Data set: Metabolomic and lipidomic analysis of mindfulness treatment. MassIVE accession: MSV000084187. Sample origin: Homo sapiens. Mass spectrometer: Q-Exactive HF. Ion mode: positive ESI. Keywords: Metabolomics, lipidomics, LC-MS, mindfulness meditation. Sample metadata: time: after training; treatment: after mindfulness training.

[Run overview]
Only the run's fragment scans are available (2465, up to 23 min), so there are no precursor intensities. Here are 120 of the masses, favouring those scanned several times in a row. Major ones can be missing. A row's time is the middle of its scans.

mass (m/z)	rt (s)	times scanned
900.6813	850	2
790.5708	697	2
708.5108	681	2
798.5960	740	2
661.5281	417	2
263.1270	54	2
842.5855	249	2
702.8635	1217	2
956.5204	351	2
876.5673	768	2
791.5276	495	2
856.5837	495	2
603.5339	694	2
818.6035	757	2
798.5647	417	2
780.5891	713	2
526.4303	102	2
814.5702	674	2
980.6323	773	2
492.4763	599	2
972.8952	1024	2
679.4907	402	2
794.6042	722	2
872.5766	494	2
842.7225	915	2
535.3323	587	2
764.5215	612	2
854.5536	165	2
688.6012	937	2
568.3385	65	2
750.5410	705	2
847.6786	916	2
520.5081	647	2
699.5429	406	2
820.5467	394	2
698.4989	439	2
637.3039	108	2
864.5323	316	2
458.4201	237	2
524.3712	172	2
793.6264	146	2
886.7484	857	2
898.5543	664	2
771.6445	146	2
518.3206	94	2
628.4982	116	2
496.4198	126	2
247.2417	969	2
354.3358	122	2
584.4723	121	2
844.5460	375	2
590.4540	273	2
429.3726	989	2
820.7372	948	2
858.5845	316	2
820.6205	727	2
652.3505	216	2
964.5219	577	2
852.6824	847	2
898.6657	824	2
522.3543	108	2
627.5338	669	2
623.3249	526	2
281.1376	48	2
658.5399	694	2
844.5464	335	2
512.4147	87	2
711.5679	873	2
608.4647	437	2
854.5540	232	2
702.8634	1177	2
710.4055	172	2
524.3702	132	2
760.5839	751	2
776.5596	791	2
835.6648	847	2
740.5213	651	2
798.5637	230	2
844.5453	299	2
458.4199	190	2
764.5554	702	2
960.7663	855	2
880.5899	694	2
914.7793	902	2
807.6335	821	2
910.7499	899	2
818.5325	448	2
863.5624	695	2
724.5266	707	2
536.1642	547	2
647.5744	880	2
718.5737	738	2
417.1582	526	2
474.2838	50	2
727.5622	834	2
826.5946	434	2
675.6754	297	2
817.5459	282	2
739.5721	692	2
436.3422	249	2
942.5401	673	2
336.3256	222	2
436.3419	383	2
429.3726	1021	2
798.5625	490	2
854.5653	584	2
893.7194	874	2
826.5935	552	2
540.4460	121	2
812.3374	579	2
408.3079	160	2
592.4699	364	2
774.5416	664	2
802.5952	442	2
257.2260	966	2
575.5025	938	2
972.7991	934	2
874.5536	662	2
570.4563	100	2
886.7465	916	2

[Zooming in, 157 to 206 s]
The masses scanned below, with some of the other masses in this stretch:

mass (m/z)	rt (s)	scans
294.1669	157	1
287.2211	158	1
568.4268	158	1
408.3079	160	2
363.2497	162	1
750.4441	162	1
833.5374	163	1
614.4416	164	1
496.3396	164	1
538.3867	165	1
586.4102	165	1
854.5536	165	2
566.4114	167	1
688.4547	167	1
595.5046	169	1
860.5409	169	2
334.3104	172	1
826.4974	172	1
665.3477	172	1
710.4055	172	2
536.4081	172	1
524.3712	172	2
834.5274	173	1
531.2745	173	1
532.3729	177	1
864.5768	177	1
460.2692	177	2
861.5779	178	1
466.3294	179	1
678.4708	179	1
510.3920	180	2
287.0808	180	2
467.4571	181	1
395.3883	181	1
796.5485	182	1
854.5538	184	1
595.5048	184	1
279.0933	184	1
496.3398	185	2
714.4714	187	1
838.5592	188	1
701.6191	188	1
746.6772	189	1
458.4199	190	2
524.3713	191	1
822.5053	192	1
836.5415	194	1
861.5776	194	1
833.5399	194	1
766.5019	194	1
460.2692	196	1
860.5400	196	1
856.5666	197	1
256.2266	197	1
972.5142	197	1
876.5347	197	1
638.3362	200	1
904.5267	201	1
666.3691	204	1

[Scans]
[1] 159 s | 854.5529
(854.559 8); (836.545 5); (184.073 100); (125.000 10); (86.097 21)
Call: Tentatively the lipid PC 38:6;O3 (C46H80NO11P, [M+H]+).
Peak formulas, by exact mass:
- 86.097: C5H12N+
- 125.000: C2H6O4P+
- 184.073: C5H15NO4P+
- 836.545: C46H79NO10P+ (H2O lost)
- 854.559: C46H81NO11P+ (precursor)

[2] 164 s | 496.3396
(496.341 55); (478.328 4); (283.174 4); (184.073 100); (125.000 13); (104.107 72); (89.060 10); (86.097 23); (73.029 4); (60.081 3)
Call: [M+H]+ of LPC 16:0, C24H50NO7P (rule-based lipid annotation). The spectrum gives chain length, not branching or attachment site.
Peak formulas, by exact mass:
- 73.029: C3H5O2+
- 86.097: C5H12N+
- 104.107: C5H14NO+
- 125.000: C2H6O4P+
- 184.073: C5H15NO4P+
- 496.341: C24H51NO7P+ (precursor)

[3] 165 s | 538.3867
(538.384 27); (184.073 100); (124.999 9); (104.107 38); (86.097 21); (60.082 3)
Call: Lipid: LPC 19:0 (C27H56NO7P, [M+H]+).
Peak formulas, by exact mass:
- 86.097: C5H12N+
- 104.107: C5H14NO+
- 124.999: C2H6O4P+
- 184.073: C5H15NO4P+
- 538.384: C27H57NO7P+ (precursor)

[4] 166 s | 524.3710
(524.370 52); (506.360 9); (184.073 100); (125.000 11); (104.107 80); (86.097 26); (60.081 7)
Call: lysophosphatidylcholine; LPC 18:0; C26H54NO7P; [M+H]+.
Peak formulas, by exact mass:
- 60.081: C3H10N+
- 86.097: C5H12N+
- 104.107: C5H14NO+
- 125.000: C2H6O4P+
- 184.073: C5H15NO4P+
- 524.370: C26H55NO7P+ (precursor)

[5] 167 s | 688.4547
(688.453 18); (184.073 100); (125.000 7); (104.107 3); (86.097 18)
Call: Ion formula probably C36H67NO9P+.
Peak formulas, by exact mass:
- 86.097: C5H12N+
- 125.000: C2H6O4P+
- 184.073: C5H15NO4P+
- 688.453: C36H67NO9P+ (precursor)

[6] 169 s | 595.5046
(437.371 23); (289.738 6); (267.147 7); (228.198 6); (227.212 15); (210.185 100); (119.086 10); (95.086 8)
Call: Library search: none. Tentative formulas, best first: C35H67N2O5+, score 0.20. By mass alone: 119.086 C9H11+, 95.086 C7H11+.

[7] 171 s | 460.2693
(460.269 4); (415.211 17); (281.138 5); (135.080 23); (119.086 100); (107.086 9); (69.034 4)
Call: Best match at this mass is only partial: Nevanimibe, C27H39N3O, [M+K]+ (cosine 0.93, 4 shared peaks). Tentative formulas, best first: C26H38NO6+, score 0.85. Assuming C26H38NO6+: fragments: 415.211 C24H31O6+, 135.080 C9H11O+, 119.086 C9H11+, 107.086 C8H11+, 69.034 C4H5O+.

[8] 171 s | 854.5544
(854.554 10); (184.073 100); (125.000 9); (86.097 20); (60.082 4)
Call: Tentatively the lipid PC 38:6;O3 (C46H80NO11P, [M+H]+).
Peak formulas, by exact mass:
- 86.097: C5H12N+
- 125.000: C2H6O4P+
- 184.073: C5H15NO4P+
- 854.554: C46H81NO11P+ (precursor)

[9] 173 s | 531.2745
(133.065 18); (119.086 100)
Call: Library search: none. Tentative formulas, best first: C33H39O6+, score 0.37; C34H35N4O2+, score 0.10. By mass alone: 119.086 C9H11+.

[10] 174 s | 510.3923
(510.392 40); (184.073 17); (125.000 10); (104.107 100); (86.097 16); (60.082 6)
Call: Lipid LPC O-18:0 (C26H56NO6P, [M+H]+), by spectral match.
Peak formulas, by exact mass:
- 60.082: C3H10N+
- 86.097: C5H12N+
- 104.107: C5H14NO+
- 125.000: C2H6O4P+
- 184.073: C5H15NO4P+
- 510.392: C26H57NO6P+ (precursor)

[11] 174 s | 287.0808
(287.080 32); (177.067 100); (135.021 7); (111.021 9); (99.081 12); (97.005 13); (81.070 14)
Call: Tentatively CCC1(COP(C)(=O)OC)COP(C)(=O)OC1 or a related isomer (C9H20O6P2, [M+H]+).
Possible structures for C9H20O6P2 [M+H]+ (probability):
- 0.48 CCC1(COP(C)(=O)OC)COP(C)(=O)OC1
- 0.52 none of these
Peak formulas, by exact mass:
- 81.070: C6H9+
- 97.005: CH6O3P+ (C8H15O3P lost)
- 99.081: C6H11O+ (C3H10O5P2 lost)
- 111.021: C2H8O3P+ (C7H13O3P lost)
- 135.021: C4H8O3P+ (C5H13O3P lost)
- 177.067: C7H14O3P+ (C2H7O3P lost)
- 287.080: C9H21O6P2+ (precursor)

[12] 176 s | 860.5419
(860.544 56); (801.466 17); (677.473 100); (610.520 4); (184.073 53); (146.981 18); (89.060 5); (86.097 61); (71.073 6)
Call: Probably PC 38:6;O2, C46H80NO10P, as [M+Na]+.
Peak formulas, by exact mass:
- 86.097: C5H12N+
- 146.981: C2H5NaO4P+
- 860.544: C46H80NNaO10P+ (precursor)

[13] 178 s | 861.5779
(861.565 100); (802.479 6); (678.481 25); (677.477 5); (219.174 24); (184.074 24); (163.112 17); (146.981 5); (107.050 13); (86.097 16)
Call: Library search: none. No formula scored well. By mass alone: 107.050 C7H7O+, 86.097 C5H12N+.

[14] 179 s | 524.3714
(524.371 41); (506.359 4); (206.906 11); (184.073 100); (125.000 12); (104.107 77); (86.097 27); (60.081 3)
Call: Lipid: LPC 18:0 (C26H54NO7P, [M+H]+).
Peak formulas, by exact mass:
- 86.097: C5H12N+
- 104.107: C5H14NO+
- 125.000: C2H6O4P+
- 184.073: C5H15NO4P+
- 524.371: C26H55NO7P+ (precursor)

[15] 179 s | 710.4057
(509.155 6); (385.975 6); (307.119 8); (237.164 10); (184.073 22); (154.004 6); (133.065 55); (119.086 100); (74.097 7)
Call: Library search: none. Tentative formulas, best first: C35H61NNaO12+, score 0.22. By mass alone: 119.086 C9H11+, 74.097 C4H12N+.

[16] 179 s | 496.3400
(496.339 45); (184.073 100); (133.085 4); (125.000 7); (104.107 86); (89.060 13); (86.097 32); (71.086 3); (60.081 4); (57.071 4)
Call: Fragments are those of a lysophosphatidylcholine. Mass fits LPC 16:0, C24H50NO7P, as [M+H]+. Branching and the place of the chain on the backbone are not determined.
Peak formulas, by exact mass:
- 60.081: C3H10N+
- 86.097: C5H12N+
- 104.107: C5H14NO+
- 125.000: C2H6O4P+
- 184.073: C5H15NO4P+
- 496.339: C24H51NO7P+ (precursor)

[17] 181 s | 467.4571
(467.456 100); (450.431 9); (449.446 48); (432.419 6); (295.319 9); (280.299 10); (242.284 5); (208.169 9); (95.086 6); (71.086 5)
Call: The ion is C29H59N2O2+.

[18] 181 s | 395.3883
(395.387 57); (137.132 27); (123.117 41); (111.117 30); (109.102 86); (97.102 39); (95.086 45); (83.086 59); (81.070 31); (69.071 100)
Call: Ion C26H51O2+, likely [M+H]+ of C26H50O2; structure open. A better scan would help confirm this.
Peak formulas, by exact mass:
- 69.071: C5H9+
- 81.070: C6H9+
- 83.086: C6H11+
- 95.086: C7H11+
- 97.102: C7H13+
- 109.102: C8H13+
- 111.117: C8H15+
- 123.117: C9H15+
- 137.132: C10H17+
- 395.387: C26H51O2+ (precursor)

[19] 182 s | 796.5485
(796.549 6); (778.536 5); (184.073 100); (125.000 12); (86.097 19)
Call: Ion C44H79NO9P+, likely [M+H]+ of C44H78NO9P; structure open.
Peak formulas, by exact mass:
- 86.097: C5H12N+
- 125.000: C2H6O4P+
- 184.073: C5H15NO4P+
- 796.549: C44H79NO9P+ (precursor)

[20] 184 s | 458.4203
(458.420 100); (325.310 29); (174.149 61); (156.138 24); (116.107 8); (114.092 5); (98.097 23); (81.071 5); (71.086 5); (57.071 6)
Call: The ion is C27H56NO4+.
Peak formulas, by exact mass:
- 57.071: C4H9+
- 71.086: C5H11+
- 81.071: C6H9+
- 98.097: C6H12N+
- 114.092: C6H12NO+
- 116.107: C6H14NO+
- 156.138: C9H18NO+
- 174.149: C9H20NO2+
- 325.310: C21H41O2+ (C6H15NO2 lost)
- 458.420: C27H56NO4+ (precursor)

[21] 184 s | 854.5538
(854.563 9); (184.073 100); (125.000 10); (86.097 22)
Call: Tentatively the lipid PC 38:6;O3 (C46H80NO11P, [M+H]+).
Peak formulas, by exact mass:
- 86.097: C5H12N+
- 125.000: C2H6O4P+
- 184.073: C5H15NO4P+
- 854.563: C46H81NO11P+ (precursor)

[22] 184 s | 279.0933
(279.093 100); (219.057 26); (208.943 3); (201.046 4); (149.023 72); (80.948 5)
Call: Ion formula probably C18H16OP+. The call may need more than this one scan.

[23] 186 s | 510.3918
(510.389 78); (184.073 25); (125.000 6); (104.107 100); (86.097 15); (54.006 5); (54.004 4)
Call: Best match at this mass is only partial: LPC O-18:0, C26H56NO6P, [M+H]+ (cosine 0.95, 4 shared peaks). Tentative formulas, best first: C26H57NO6P+, score 0.71. Top candidate: [M+H]+ of C26H56NO6P. Assuming C26H57NO6P+: assigned product ions: 184.073 C5H15NO4P+, 125.000 C2H6O4P+, 104.107 C5H14NO+, 86.097 C5H12N+.

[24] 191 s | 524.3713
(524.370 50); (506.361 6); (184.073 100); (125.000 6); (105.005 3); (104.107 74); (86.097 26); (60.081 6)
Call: lysophosphatidylcholine; LPC 18:0; C26H54NO7P; [M+H]+.
Peak formulas, by exact mass:
- 60.081: C3H10N+
- 86.097: C5H12N+
- 104.107: C5H14NO+
- 125.000: C2H6O4P+
- 184.073: C5H15NO4P+
- 506.361: C26H53NO6P+ (H2O lost)
- 524.370: C26H55NO7P+ (precursor)

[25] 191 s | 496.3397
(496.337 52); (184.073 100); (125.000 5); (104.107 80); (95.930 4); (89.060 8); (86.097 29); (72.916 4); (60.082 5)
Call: Level 3: LPC 16:0 | C24H50NO7P | [M+H]+.
Peak formulas, by exact mass:
- 60.082: C3H10N+
- 86.097: C5H12N+
- 104.107: C5H14NO+
- 125.000: C2H6O4P+
- 184.073: C5H15NO4P+
- 496.337: C24H51NO7P+ (precursor)

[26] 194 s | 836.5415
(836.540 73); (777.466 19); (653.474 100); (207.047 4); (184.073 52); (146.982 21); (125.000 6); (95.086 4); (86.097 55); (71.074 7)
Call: Probably PC 36:4;O2, C44H80NO10P, as [M+Na]+.
Peak formulas, by exact mass:
- 86.097: C5H12N+
- 146.982: C2H5NaO4P+
- 207.047: C5H12NaO7+
- 653.474: C41H66O4P+
- 836.540: C44H80NNaO10P+ (precursor)

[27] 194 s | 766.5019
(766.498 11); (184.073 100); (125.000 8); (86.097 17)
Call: Tentatively the lipid PC 34:6;O (C42H72NO9P, [M+H]+).
Peak formulas, by exact mass:
- 86.097: C5H12N+
- 125.000: C2H6O4P+
- 184.073: C5H15NO4P+
- 766.498: C42H73NO9P+ (precursor)

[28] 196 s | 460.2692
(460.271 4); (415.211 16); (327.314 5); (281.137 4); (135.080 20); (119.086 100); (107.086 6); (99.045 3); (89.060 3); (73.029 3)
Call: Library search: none. No formula scored well. By mass alone: 119.086 C9H11+, 107.086 C8H11+.

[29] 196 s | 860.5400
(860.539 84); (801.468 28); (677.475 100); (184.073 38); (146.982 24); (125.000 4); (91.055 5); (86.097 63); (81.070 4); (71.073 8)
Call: Probably PC 38:6;O2, C46H80NO10P, as [M+Na]+.
Peak formulas, by exact mass:
- 86.097: C5H12N+
- 91.055: C7H7+
- 146.982: C2H5NaO4P+
- 801.468: C43H71NaO10P+ (C3H9N lost)
- 860.539: C46H80NNaO10P+ (precursor)

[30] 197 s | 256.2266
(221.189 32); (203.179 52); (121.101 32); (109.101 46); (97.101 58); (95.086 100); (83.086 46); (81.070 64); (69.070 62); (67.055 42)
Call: The ion is C15H30NO2+.
Peak formulas, by exact mass:
- 67.055: C5H7+ (C10H23NO2 lost)
- 69.070: C5H9+ (C10H21NO2 lost)
- 81.070: C6H9+ (C9H21NO2 lost)
- 83.086: C6H11+ (C9H19NO2 lost)
- 95.086: C7H11+ (C8H19NO2 lost)
- 97.101: C7H13+ (C8H17NO2 lost)
- 109.101: C8H13+ (C7H17NO2 lost)
- 121.101: C9H13+
- 203.179: C15H23+ (2 H2O + NH3 lost)

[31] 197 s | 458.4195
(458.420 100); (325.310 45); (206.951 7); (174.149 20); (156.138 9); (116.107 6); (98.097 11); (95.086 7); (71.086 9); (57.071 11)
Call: The ion is C27H56NO4+. Class: Fatty Acyls.
Peak formulas, by exact mass:
- 57.071: C4H9+
- 71.086: C5H11+
- 95.086: C7H11+
- 98.097: C6H12N+
- 116.107: C6H14NO+
- 156.138: C9H18NO+
- 174.149: C9H20NO2+
- 325.310: C21H41O2+ (C6H15NO2 lost)
- 458.420: C27H56NO4+ (precursor)

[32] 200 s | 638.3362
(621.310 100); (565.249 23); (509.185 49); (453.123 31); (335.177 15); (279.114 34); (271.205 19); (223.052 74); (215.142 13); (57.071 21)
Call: [M+NH4]+ of C33H50O7P2; best candidate, uncertain: CC(C)(C)c1ccc(OP2OCC3(CO2)COP(=O)(Oc2ccc(C(C)(C)C)cc2C(C)(C)C)OC3)c(C(C)(C)C)c1.
Possible structures for C33H50O7P2 [M+NH4]+ (probability):
- 0.55 CC(C)(C)c1ccc(OP2OCC3(CO2)COP(=O)(Oc2ccc(C(C)(C)C)cc2C(C)(C)C)OC3)c(C(C)(C)C)c1
- 0.45 none of these
Peak formulas, by exact mass:
- 57.071: C4H9+
- 223.052: C11H12O3P+
- 453.123: C21H27O7P2+ (C12H27N lost)
- 509.185: C25H35O7P2+ (C8H19N lost)
- 565.249: C29H43O7P2+ (C4H11N lost)
- 621.310: C33H51O7P2+ (NH3 lost)

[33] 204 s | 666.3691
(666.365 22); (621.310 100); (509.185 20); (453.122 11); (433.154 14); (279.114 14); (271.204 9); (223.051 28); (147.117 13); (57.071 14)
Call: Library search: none. No formula scored well. By mass alone: 147.117 C11H15+, 57.071 C4H9+.

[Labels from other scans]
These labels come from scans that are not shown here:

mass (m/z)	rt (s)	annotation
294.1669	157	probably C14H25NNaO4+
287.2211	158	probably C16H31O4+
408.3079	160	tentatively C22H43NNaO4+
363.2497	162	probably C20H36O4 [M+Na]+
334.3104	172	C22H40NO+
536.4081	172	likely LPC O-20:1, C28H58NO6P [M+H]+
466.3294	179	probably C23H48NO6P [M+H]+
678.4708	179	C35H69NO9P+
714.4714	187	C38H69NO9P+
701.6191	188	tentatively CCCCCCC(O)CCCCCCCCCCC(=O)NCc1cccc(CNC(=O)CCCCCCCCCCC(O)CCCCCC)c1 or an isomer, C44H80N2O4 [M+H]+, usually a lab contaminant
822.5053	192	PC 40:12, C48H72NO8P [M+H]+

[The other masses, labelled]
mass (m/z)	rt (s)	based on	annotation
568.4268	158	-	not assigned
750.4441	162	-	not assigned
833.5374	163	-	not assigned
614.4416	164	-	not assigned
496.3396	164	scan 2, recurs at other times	LPC 16:0, C24H50NO7P [M+H]+ (perhaps background, or a peak's tail)
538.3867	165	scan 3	LPC 19:0, C27H56NO7P [M+H]+
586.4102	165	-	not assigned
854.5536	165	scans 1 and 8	tentatively PC 38:6;O3, C46H80NO11P [M+H]+
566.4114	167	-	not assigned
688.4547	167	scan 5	tentatively C36H67NO9P+
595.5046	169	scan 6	not assigned
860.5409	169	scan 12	likely PC 38:6;O2, C46H80NO10P [M+Na]+
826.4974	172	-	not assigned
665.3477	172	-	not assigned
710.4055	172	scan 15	not assigned
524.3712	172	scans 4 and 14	LPC 18:0, C26H54NO7P [M+H]+
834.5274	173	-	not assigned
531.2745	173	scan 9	not assigned
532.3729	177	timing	probably [M+Na]+ of the molecule that gives 510.3920 (putatively LPC O-18:0)
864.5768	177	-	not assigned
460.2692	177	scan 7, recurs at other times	not assigned (perhaps background, or a peak's tail)
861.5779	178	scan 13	not assigned
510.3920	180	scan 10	putatively LPC O-18:0, C26H56NO6P [M+H]+
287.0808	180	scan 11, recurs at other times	tentatively CCC1(COP(C)(=O)OC)COP(C)(=O)OC1 or an isomer, C9H20O6P2 [M+H]+, usually a lab contaminant (perhaps background, or a peak's tail)
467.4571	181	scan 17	probably C29H59N2O2+
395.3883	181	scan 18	probably C26H50O2 [M+H]+
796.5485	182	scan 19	probably C44H78NO9P [M+H]+
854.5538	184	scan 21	tentatively PC 38:6;O3, C46H80NO11P [M+H]+
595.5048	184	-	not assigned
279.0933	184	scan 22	tentatively C18H16OP+
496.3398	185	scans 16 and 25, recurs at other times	LPC 16:0, C24H50NO7P [M+H]+ (perhaps background, or a peak's tail)
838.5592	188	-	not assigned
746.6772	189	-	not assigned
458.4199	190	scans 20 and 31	C27H56NO4+
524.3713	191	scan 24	LPC 18:0, C26H54NO7P [M+H]+
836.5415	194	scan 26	likely PC 36:4;O2, C44H80NO10P [M+Na]+
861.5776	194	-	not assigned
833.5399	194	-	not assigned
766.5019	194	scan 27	tentatively PC 34:6;O, C42H72NO9P [M+H]+
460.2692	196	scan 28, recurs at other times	not assigned (perhaps background, or a peak's tail)
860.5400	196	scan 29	likely PC 38:6;O2, C46H80NO10P [M+Na]+
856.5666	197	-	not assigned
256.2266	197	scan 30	C15H30NO2+
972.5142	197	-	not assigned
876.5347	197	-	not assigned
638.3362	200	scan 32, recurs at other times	tentatively CC(C)(C)c1ccc(OP2OCC3(CO2)COP(=O)(Oc2ccc(C(C)(C)C)cc2C(C)(C)C)OC3)c(C(C)(C)C)c1, C33H50O7P2 [M+NH4]+, usually a lab contaminant (perhaps background, or a peak's tail)
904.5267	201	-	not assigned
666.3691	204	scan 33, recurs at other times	not assigned (perhaps background, or a peak's tail)

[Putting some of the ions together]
- At 180 s, 2 masses probably come from one molecule, putatively LPC O-18:0 (C26H56NO6P): 510.3920 [M+H]+ and 532.3729 [M+Na]+.